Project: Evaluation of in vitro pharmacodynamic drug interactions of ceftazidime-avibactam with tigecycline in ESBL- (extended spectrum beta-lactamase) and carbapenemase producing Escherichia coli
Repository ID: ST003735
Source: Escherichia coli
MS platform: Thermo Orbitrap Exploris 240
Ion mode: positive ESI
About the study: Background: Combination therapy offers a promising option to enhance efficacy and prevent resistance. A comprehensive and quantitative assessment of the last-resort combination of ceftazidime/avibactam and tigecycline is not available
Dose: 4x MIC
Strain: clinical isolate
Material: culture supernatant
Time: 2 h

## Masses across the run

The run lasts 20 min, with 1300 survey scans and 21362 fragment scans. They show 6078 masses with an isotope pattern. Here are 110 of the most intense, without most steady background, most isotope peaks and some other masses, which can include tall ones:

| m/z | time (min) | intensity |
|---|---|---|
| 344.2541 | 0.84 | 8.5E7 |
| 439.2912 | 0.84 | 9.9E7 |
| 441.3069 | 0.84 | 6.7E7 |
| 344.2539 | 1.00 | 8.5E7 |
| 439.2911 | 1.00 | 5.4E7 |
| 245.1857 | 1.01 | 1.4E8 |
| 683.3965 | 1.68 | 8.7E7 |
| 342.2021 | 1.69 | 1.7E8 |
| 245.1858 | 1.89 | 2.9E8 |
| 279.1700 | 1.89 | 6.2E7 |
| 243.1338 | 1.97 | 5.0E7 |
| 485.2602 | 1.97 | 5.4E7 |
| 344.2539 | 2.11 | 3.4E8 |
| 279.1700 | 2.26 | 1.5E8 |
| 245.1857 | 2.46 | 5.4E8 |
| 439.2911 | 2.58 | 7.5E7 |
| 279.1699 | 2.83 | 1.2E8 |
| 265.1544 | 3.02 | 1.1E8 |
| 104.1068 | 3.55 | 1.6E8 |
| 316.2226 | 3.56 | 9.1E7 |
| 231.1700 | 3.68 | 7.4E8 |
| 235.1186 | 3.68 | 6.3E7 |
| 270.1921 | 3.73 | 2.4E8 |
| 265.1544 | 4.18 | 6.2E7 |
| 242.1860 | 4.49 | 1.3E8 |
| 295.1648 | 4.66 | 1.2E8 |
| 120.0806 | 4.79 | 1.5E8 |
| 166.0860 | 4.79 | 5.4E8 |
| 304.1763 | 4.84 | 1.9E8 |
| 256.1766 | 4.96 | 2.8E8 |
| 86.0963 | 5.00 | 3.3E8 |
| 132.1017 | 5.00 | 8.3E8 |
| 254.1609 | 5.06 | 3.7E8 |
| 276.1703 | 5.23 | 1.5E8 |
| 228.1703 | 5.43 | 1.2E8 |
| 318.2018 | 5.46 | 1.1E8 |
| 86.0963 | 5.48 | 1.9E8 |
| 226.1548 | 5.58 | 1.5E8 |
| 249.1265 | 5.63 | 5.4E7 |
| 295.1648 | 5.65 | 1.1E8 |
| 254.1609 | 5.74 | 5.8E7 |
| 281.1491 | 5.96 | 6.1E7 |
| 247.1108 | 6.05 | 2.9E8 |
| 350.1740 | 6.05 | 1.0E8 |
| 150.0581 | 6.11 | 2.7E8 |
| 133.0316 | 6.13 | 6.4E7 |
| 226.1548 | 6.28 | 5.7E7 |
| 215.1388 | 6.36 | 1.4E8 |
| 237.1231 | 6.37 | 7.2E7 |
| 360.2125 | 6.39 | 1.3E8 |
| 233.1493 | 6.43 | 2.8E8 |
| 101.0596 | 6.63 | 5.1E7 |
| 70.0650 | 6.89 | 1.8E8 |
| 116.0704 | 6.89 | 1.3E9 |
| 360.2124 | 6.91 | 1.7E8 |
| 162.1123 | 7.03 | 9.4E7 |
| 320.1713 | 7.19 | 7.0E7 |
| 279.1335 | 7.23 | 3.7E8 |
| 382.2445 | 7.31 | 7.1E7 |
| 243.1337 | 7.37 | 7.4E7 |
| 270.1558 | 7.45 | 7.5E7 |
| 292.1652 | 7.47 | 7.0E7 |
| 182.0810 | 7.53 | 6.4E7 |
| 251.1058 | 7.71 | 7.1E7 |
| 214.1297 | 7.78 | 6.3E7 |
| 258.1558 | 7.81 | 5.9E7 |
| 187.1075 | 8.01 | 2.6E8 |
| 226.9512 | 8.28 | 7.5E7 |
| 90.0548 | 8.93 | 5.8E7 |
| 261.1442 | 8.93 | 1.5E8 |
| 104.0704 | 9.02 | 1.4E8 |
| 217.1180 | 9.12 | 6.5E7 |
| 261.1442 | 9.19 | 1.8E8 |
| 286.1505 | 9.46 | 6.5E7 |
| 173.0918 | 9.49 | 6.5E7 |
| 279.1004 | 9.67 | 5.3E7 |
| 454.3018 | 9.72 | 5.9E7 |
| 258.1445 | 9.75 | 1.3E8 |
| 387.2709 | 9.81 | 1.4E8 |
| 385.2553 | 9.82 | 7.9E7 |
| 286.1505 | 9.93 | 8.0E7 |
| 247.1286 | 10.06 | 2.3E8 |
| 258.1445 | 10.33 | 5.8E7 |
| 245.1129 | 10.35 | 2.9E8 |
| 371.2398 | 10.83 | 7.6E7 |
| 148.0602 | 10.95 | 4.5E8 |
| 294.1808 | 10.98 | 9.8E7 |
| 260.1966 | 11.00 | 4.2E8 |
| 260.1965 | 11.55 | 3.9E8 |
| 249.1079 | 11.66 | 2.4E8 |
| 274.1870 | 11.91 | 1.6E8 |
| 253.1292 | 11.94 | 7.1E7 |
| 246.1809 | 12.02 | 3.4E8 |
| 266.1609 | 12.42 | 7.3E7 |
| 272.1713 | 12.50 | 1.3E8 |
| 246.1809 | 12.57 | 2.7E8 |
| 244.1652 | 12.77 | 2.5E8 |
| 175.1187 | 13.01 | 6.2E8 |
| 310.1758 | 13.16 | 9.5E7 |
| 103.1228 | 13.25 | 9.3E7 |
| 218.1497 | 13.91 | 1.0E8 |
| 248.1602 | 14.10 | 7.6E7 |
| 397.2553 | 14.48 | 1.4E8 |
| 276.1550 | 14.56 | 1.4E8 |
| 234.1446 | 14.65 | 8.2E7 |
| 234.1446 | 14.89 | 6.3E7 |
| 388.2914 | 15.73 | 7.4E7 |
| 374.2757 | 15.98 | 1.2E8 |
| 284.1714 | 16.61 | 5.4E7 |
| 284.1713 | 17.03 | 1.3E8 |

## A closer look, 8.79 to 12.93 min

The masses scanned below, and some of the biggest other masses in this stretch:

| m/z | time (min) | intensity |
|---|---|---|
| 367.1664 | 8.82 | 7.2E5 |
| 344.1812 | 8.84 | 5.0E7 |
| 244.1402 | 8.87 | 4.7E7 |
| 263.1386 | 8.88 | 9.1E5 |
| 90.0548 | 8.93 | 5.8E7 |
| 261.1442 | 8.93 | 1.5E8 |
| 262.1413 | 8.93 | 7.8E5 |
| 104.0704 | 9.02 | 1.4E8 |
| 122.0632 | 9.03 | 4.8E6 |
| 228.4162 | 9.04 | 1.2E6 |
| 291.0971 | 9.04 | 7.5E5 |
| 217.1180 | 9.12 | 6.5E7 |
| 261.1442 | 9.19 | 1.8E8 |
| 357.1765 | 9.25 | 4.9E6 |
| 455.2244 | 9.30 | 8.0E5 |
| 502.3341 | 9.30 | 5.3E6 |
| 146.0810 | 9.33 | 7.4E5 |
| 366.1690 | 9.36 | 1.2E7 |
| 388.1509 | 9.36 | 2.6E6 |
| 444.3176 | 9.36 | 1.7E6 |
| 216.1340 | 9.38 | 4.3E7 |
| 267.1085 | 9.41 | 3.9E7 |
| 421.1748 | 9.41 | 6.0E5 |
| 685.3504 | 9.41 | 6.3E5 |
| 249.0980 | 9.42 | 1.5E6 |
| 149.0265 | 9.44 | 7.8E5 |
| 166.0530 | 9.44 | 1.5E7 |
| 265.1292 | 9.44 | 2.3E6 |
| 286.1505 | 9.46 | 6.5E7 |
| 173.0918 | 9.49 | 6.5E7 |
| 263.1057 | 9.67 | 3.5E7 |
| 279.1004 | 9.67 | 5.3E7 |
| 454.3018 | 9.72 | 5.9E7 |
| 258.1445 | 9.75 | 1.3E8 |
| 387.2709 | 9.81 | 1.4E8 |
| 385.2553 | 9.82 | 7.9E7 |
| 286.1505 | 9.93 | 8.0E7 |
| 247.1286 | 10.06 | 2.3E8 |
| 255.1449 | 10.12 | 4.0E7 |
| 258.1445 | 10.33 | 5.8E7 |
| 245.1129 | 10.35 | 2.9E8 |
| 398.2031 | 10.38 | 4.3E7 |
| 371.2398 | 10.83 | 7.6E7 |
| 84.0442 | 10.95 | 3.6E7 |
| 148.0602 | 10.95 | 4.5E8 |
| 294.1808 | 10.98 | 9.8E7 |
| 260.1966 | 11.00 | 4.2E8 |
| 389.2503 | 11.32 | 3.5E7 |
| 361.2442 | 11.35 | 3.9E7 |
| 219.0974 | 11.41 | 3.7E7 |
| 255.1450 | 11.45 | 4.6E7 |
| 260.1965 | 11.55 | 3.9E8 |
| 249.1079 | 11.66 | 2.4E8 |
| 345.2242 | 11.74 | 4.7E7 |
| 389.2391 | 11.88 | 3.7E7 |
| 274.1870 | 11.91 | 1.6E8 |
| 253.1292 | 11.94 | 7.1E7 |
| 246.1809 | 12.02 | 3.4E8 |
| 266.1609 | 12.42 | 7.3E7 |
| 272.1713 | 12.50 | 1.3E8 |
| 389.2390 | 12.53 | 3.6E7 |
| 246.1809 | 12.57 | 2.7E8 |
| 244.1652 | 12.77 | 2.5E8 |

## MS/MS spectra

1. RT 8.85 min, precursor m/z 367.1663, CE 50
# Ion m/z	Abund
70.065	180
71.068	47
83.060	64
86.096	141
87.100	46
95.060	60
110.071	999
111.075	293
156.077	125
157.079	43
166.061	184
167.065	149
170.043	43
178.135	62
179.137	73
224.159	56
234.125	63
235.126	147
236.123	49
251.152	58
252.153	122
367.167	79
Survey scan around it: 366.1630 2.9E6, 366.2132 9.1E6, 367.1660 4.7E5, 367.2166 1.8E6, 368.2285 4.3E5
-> [M+Na]+ of C15H25N3O6; a weak lead is Pro-Val-Glu, CC(C)C(NC(=O)C1CCCN1)C(=O)NC(CCC(=O)O)C(=O)O or something close to it. What was isolated is the M+1 isotope of that ion. (p = 0.50) The spectrum may be mixed.

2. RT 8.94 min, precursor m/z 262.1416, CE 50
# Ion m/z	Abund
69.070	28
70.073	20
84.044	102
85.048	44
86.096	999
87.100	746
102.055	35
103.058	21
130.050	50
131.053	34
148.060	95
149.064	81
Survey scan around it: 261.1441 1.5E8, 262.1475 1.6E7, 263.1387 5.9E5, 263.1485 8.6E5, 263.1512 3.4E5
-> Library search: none. Formula: undetermined. Fragments with one fitting formula: 86.096 C5H12N+, 84.044 C4H6NO+. Possible markers: 86.096 (leucine or isoleucine immonium). The spectrum may be mixed.

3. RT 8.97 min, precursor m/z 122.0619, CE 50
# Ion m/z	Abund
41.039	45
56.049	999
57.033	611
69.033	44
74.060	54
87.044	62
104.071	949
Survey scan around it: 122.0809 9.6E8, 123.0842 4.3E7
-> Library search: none. Formula: undetermined. Fragments with one fitting formula: 74.060 C3H8NO+, 56.049 C3H6N+. The spectrum may be mixed.

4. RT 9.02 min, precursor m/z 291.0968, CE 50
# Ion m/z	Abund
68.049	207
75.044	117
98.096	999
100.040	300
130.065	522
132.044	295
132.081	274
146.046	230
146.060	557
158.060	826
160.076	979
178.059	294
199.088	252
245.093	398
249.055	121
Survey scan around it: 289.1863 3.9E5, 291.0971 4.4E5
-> Likely formula C14H14N2O5 ([M+H]+, ion C14H15N2O5+). (p = 0.93). Class: Carboxylic acids and derivatives.
Peaks:
68.049 C4H6N+
75.044 C3H7O2+
100.040 C4H6NO2+
130.065 C9H8N+
132.044 C8H6NO+
132.081 C9H10N+
146.060 C9H8NO+
158.060 C10H8NO+
160.076 C10H10NO+

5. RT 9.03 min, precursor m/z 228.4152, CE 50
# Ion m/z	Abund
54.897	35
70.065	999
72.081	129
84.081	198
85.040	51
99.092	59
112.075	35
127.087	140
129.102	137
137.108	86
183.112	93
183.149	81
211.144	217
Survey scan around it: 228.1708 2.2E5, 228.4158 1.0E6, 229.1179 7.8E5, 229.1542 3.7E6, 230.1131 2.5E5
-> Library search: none. Formula: undetermined.

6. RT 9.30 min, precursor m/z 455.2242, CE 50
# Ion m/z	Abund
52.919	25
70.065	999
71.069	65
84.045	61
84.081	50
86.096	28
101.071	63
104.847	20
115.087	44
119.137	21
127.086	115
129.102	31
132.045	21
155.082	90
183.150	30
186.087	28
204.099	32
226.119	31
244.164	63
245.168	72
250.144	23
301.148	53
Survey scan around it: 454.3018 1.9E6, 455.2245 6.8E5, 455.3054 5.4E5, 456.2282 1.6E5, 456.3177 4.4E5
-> Likely formula C19H30N6O7 ([M+H]+, ion C19H31N6O7+). (p = 0.98). Class: Polypeptides.
Peaks:
70.065 C4H8N+
84.045 C4H6NO+
84.081 C5H10N+
101.071 C4H9N2O+
115.087 C5H11N2O+
127.086 C6H11N2O+
155.082 C7H11N2O2+
Possible structures for C19H30N6O7 [M+H]+ (probability):
NC(=O)CCC(NC(=O)C1CCCN1C(=O)CNC(=O)C1CCCN1)C(=O)NCC(=O)O (0.12)
NCC(=O)N1CCCC1C(=O)N1CCCC1C(=O)NC(CCC(N)=O)C(=O)NCC(=O)O (in silico) (0.09)
other (0.79)

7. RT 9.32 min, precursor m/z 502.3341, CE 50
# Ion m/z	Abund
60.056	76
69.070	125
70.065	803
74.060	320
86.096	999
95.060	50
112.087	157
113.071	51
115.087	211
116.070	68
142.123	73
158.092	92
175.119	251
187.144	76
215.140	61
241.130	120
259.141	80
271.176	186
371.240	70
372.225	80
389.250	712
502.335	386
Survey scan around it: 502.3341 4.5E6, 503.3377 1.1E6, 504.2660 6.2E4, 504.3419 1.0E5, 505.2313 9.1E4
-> Likely formula C22H43N7O6 ([M+H]+, ion C22H44N7O6+). (p = 0.99).
Peaks:
69.070 C5H9+
70.065 C4H8N+
74.060 C3H8NO+
86.096 C5H12N+
95.060 C5H7N2+
112.087 C5H10N3+
113.071 C5H9N2O+
115.087 C5H11N2O+
116.070 C5H10NO2+
142.123 C8H16NO+
158.092 C6H12N3O2+
175.119 C6H15N4O2+
187.144 C9H19N2O2+
241.130 C10H17N4O3+
271.176 C12H23N4O3+
371.240 C16H31N6O4+
389.250 C16H33N6O5+
502.335 C22H44N7O6+ precursor

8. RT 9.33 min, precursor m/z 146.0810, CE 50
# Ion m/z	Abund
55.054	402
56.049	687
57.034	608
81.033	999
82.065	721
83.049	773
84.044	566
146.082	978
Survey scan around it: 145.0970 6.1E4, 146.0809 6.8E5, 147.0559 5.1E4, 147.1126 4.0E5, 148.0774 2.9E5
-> Composition C6H12NO3+; not identified further. (p = 1.00).
Peaks:
55.054 C4H7+
56.049 C3H6N+
57.034 C3H5O+
81.033 C5H5O+
82.065 C5H8N+
83.049 C5H7O+
84.044 C4H6NO+
146.082 C6H12NO3+ precursor

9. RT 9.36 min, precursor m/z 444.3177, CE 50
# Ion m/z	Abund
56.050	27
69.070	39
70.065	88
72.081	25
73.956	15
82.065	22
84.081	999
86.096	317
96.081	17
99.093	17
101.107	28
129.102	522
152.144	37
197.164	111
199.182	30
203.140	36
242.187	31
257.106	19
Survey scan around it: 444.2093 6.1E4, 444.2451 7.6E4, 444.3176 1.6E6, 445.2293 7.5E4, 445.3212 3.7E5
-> Likely formula C21H41N5O5 ([M+H]+, ion C21H42N5O5+). (p = 0.94).
Peaks:
70.065 C4H8N+
84.081 C5H10N+
86.096 C5H12N+
129.102 C6H13N2O+
197.164 C11H21N2O+

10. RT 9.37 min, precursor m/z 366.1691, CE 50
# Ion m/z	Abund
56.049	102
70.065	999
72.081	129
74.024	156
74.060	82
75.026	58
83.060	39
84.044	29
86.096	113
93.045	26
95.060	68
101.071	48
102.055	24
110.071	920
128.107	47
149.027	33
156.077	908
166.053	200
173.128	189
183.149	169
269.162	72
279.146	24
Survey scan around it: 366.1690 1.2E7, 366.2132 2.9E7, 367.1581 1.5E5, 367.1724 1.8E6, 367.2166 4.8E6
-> Likely formula C14H27N3O6S ([M+H]+, ion C14H28N3O6S+). (p = 0.98). Class: Polypeptides.
Peaks:
56.049 C3H6N+
70.065 C4H8N+
72.081 C4H10N+
74.024 C2H4NO2+
74.060 C3H8NO+
86.096 C5H12N+
95.060 C5H7N2+
101.071 C4H9N2O+
110.071 C5H8N3+
128.107 C7H14NO+
156.077 C6H10N3O2+
166.053 C5H12NO3S+
173.128 C8H17N2O2+
183.149 C10H19N2O+
Possible structures for C14H27N3O6S [M+H]+ (probability):
CC(C)C(NC(=O)C(N)C(C)O)C(=O)NC(CCS(C)=O)C(=O)O (in silico) (0.18)
other (0.82)

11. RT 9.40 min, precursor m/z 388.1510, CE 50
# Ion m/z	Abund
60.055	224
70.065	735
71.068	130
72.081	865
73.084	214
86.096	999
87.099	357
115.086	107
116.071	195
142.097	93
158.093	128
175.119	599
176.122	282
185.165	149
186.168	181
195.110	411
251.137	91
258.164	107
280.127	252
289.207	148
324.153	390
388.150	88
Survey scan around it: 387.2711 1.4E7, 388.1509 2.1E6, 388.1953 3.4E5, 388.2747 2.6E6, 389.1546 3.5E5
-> Elutes with scan 10, and the two masses fit one molecule, C14H27N3O6S, as [M+H]+ there and [M+Na]+ here. The ion is then C14H27N3NaO6S+.
Peaks:
70.065 C4H8N+
72.081 C4H10N+
86.096 C5H12N+
115.086 C5H11N2O+
116.071 C5H10NO2+
142.097 C6H12N3O+
158.093 C6H12N3O2+
185.165 C10H21N2O+
195.110 C8H16N2NaO2+
258.164 C12H24N3OS+
280.127 C11H19N3NaO4+
324.153 C13H23N3NaO5+
388.150 C14H27N3NaO6S+ precursor

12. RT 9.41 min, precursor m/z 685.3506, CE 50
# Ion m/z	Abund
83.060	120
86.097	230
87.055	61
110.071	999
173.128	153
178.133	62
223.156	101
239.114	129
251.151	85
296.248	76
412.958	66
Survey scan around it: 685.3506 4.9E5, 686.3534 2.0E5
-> Likely formula C29H48N8O11 ([M+H]+, ion C29H49N8O11+). (p = 0.92). Class: Peptidomimetics.
Peaks:
83.060 C4H7N2+
86.097 C5H12N+
87.055 C3H7N2O+
110.071 C5H8N3+
173.128 C8H17N2O2+
178.133 C10H16N3+
223.156 C11H19N4O+
239.114 C10H15N4O3+

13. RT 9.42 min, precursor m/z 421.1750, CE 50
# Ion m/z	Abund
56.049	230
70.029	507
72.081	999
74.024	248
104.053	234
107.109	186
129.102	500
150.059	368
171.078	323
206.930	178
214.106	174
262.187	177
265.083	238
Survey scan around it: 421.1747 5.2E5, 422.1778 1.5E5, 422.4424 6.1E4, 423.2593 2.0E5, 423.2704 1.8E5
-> Likely formula C16H28N4O7S ([M+H]+, ion C16H29N4O7S+). (p = 0.97).
Peaks:
56.049 C3H6N+
70.029 C3H4NO+
72.081 C4H10N+
74.024 C2H4NO2+
104.053 C4H10NS+
129.102 C6H13N2O+
150.059 C5H12NO2S+
214.106 C10H16NO4+
Possible structures for C16H28N4O7S [M+H]+ (probability):
CSCCC(NC(=O)C(CC(=O)O)NC(=O)C(NC(=O)CN)C(C)C)C(=O)O (in silico) (0.10)
other (0.90)

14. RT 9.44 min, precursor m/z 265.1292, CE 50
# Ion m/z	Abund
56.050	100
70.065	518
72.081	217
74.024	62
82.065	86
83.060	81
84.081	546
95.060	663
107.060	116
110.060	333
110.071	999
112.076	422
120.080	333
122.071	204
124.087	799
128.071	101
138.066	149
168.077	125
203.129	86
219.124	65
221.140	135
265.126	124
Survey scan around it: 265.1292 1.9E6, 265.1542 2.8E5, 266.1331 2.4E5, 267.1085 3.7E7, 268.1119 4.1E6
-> Ion formula probably C12H17N4O3+. (p = 0.76).
Peaks:
56.050 C3H6N+
70.065 C4H8N+
72.081 C4H10N+
74.024 C2H4NO2+
82.065 C5H8N+
83.060 C4H7N2+
84.081 C5H10N+
95.060 C5H7N2+
107.060 C6H7N2+
110.060 C6H8NO+
110.071 C5H8N3+
112.076 C6H10NO+
120.080 C8H10N+
122.071 C6H8N3+
124.087 C6H10N3+
128.071 C6H10NO2+
138.066 C6H8N3O+
168.077 C7H10N3O2+
203.129 C11H15N4+
219.124 C11H15N4O+

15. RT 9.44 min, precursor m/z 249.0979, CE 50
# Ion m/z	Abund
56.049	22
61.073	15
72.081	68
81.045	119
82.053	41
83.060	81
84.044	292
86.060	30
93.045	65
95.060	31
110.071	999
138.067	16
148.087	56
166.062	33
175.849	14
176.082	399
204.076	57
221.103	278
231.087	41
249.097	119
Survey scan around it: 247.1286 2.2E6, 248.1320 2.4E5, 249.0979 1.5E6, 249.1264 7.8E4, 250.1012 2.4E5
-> Composition C11H13N4O3+; not identified further. (p = 1.00). Class: Carboxylic acids and derivatives. May be an in-source fragment.
Peaks:
81.045 C4H5N2+
83.060 C4H7N2+
84.044 C4H6NO+
93.045 C5H5N2+
110.071 C5H8N3+
148.087 C8H10N3+
176.082 C9H10N3O+
204.076 C10H10N3O2+
221.103 C10H13N4O2+
231.087 C11H11N4O2+
249.097 C11H13N4O3+ precursor

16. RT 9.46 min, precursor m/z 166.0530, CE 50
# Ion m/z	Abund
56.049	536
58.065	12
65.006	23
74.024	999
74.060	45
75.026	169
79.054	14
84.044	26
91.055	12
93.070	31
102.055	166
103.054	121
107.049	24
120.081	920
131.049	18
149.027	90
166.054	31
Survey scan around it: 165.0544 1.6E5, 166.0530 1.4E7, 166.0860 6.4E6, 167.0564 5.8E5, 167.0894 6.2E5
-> Composition C5H12NO3S+; not identified further. (p = 1.00). Class: Carboxylic acids and derivatives.
Peaks:
56.049 C3H6N+
74.024 C2H4NO2+
74.060 C3H8NO+
102.055 C4H8NO2+
149.027 C5H9O3S+
166.054 C5H12NO3S+ precursor

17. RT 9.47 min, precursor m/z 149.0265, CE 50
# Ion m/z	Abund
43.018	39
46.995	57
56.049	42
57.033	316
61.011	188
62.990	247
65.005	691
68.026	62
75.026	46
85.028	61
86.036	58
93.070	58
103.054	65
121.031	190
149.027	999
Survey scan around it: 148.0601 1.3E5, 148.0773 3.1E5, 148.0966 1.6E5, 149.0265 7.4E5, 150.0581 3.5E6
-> Composition C5H9O3S+; not identified further. (p = 0.99).
Peaks:
43.018 C2H3O+
46.995 CH3S+
57.033 C3H5O+
61.011 C2H5S+
62.990 CH3OS+
65.005 CH5OS+
75.026 C3H7S+
85.028 C4H5O2+
121.031 C4H9O2S+
149.027 C5H9O3S+ precursor

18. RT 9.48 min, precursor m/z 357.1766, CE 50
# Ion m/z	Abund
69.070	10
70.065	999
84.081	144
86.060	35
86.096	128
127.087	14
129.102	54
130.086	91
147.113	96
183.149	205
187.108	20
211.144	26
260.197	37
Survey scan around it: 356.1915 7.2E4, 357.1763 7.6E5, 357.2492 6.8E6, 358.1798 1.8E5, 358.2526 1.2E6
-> Likely formula C15H24N4O6 ([M+H]+, ion C15H25N4O6+). (p = 0.96).
Peaks:
70.065 C4H8N+
84.081 C5H10N+
86.096 C5H12N+
129.102 C6H13N2O+
130.086 C6H12NO2+
147.113 C6H15N2O2+
183.149 C10H19N2O+
Possible structures for C15H24N4O6 [M+H]+ (probability):
CC(NC(=O)C1CCCN1C(=O)CNC(=O)C1CC(O)CN1)C(=O)O (in silico) (0.18)
other (0.82)

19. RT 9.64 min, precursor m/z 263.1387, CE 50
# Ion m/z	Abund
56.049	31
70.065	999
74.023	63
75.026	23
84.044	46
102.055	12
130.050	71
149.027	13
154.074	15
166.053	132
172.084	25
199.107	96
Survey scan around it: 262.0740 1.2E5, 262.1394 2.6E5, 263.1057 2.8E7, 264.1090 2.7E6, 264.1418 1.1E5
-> Ion formula probably C14H19N2O3+. May be an in-source fragment. (p = 0.57) The spectrum may be mixed.
Peaks:
70.065 C4H8N+
74.023 C2H4NO2+
84.044 C4H6NO+
130.050 C5H8NO3+
166.053 C11H6N2+•
199.107 C9H15N2O3+

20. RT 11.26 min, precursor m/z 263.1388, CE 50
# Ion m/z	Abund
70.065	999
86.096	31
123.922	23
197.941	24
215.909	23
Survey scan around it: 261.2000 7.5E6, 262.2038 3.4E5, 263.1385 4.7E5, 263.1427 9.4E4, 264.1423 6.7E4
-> Ion formula probably C14H19N2O3+. (p = 0.83).
Peaks:
70.065 C4H8N+

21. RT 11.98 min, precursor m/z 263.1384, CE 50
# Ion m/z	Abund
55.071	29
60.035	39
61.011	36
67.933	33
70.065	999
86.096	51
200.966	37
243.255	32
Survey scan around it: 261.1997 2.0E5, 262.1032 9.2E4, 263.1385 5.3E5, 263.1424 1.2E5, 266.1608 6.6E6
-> Likely formula C14H18N2O3 ([M+H]+, ion C14H19N2O3+). This scan alone may not settle the call. (p = 0.91).
Peaks:
70.065 C4H8N+
86.096 C5H12N+
Possible structures for C14H18N2O3 [M+H]+ (probability):
Prolylyphenylalanine, O=C(O)C(Cc1ccccc1)NC(=O)C1CCCN1 (0.29)
other (0.71)

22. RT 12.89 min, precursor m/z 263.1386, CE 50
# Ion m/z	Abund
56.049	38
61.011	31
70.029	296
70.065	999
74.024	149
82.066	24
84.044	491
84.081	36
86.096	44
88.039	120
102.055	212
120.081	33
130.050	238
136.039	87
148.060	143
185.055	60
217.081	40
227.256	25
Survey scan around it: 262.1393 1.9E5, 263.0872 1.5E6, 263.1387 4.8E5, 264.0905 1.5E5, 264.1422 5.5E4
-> Likely formula C14H18N2O3 ([M+H]+, ion C14H19N2O3+). (p = 0.91).
Peaks:
70.029 C3H4NO+
70.065 C4H8N+
74.024 C2H4NO2+
84.044 C4H6NO+
86.096 C5H12N+
88.039 C3H6NO2+
102.055 C4H8NO2+
130.050 C5H8NO3+
136.039 C7H6NO2+
Possible structures for C14H18N2O3 [M+H]+ (probability):
Prolylyphenylalanine, O=C(O)C(Cc1ccccc1)NC(=O)C1CCCN1 (0.38)
other (0.62)

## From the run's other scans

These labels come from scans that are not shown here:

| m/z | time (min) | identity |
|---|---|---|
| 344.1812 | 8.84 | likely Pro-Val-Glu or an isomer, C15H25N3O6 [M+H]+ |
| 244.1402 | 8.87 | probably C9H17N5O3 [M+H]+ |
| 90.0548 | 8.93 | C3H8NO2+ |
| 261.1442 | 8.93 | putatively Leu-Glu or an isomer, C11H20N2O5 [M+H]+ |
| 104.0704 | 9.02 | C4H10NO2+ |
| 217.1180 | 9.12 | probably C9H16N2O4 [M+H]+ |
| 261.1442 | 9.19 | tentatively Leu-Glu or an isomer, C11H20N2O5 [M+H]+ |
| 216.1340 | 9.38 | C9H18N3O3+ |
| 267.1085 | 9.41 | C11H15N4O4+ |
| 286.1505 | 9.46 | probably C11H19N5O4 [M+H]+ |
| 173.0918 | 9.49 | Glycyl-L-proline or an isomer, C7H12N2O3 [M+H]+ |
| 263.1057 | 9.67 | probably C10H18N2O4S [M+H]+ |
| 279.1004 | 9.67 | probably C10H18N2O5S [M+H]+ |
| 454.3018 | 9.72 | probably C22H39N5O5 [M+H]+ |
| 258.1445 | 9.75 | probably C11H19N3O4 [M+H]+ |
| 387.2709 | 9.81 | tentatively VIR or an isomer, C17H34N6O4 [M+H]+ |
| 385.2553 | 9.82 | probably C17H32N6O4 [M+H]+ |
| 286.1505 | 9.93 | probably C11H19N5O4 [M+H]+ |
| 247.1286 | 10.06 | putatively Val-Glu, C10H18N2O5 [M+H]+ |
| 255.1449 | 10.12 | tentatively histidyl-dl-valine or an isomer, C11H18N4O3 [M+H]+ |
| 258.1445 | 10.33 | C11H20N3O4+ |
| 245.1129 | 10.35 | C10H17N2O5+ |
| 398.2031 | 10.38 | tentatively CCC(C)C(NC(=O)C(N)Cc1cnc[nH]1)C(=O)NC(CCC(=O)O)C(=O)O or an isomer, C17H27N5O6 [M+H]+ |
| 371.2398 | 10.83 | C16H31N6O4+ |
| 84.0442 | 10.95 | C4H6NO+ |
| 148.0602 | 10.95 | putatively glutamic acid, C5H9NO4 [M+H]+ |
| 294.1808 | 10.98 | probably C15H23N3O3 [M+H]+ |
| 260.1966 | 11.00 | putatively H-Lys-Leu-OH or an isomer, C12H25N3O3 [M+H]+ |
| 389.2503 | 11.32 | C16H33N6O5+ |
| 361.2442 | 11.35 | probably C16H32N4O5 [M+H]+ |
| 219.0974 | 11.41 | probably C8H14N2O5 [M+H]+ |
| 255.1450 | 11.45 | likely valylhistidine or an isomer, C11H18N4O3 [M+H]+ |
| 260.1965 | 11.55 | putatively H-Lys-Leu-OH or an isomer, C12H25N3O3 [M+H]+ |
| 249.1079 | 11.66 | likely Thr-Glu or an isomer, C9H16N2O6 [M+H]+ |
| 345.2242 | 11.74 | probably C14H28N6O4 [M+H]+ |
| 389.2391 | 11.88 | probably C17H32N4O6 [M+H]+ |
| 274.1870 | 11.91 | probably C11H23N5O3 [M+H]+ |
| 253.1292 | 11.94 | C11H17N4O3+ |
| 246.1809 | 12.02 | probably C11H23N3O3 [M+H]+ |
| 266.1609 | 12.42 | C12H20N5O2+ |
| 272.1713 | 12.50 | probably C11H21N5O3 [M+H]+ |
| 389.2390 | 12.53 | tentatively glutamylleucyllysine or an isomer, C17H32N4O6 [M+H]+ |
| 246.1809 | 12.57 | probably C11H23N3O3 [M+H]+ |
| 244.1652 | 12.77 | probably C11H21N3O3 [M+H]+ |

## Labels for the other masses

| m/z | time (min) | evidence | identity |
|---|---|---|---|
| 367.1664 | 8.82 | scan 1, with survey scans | probably an isotope peak of 366.1630 |
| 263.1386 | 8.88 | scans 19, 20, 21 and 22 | probably C14H18N2O3 [M+H]+ |
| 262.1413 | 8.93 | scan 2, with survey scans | probably an isotope peak of 261.1442 |
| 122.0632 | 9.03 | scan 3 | no label |
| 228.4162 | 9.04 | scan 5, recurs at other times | no label (perhaps background, or a peak's tail) |
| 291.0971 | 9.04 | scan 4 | probably C14H14N2O5 [M+H]+ |
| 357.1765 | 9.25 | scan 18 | probably C15H24N4O6 [M+H]+ |
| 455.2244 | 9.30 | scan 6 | probably C19H30N6O7 [M+H]+ |
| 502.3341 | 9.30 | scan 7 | probably C22H43N7O6 [M+H]+ |
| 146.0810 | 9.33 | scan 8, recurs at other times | C6H12NO3+ (perhaps background, or a peak's tail) |
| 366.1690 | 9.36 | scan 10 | probably C14H27N3O6S [M+H]+ |
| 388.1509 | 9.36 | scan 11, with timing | probably [M+Na]+ of the molecule that gives 366.1690 (C14H27N3O6S) |
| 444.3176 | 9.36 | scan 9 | probably C21H41N5O5 [M+H]+ |
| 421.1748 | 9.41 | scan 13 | probably C16H28N4O7S [M+H]+ |
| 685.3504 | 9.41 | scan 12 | probably C29H48N8O11 [M+H]+ |
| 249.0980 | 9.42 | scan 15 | C11H13N4O3+ |
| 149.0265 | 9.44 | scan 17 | C5H9O3S+ |
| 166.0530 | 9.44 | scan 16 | C5H12NO3S+ |
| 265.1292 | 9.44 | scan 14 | tentatively C12H17N4O3+ |

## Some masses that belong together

- At 9.36 min, 2 masses probably come from one molecule, C14H27N3O6S: 366.1690 [M+H]+ and 388.1509 [M+Na]+.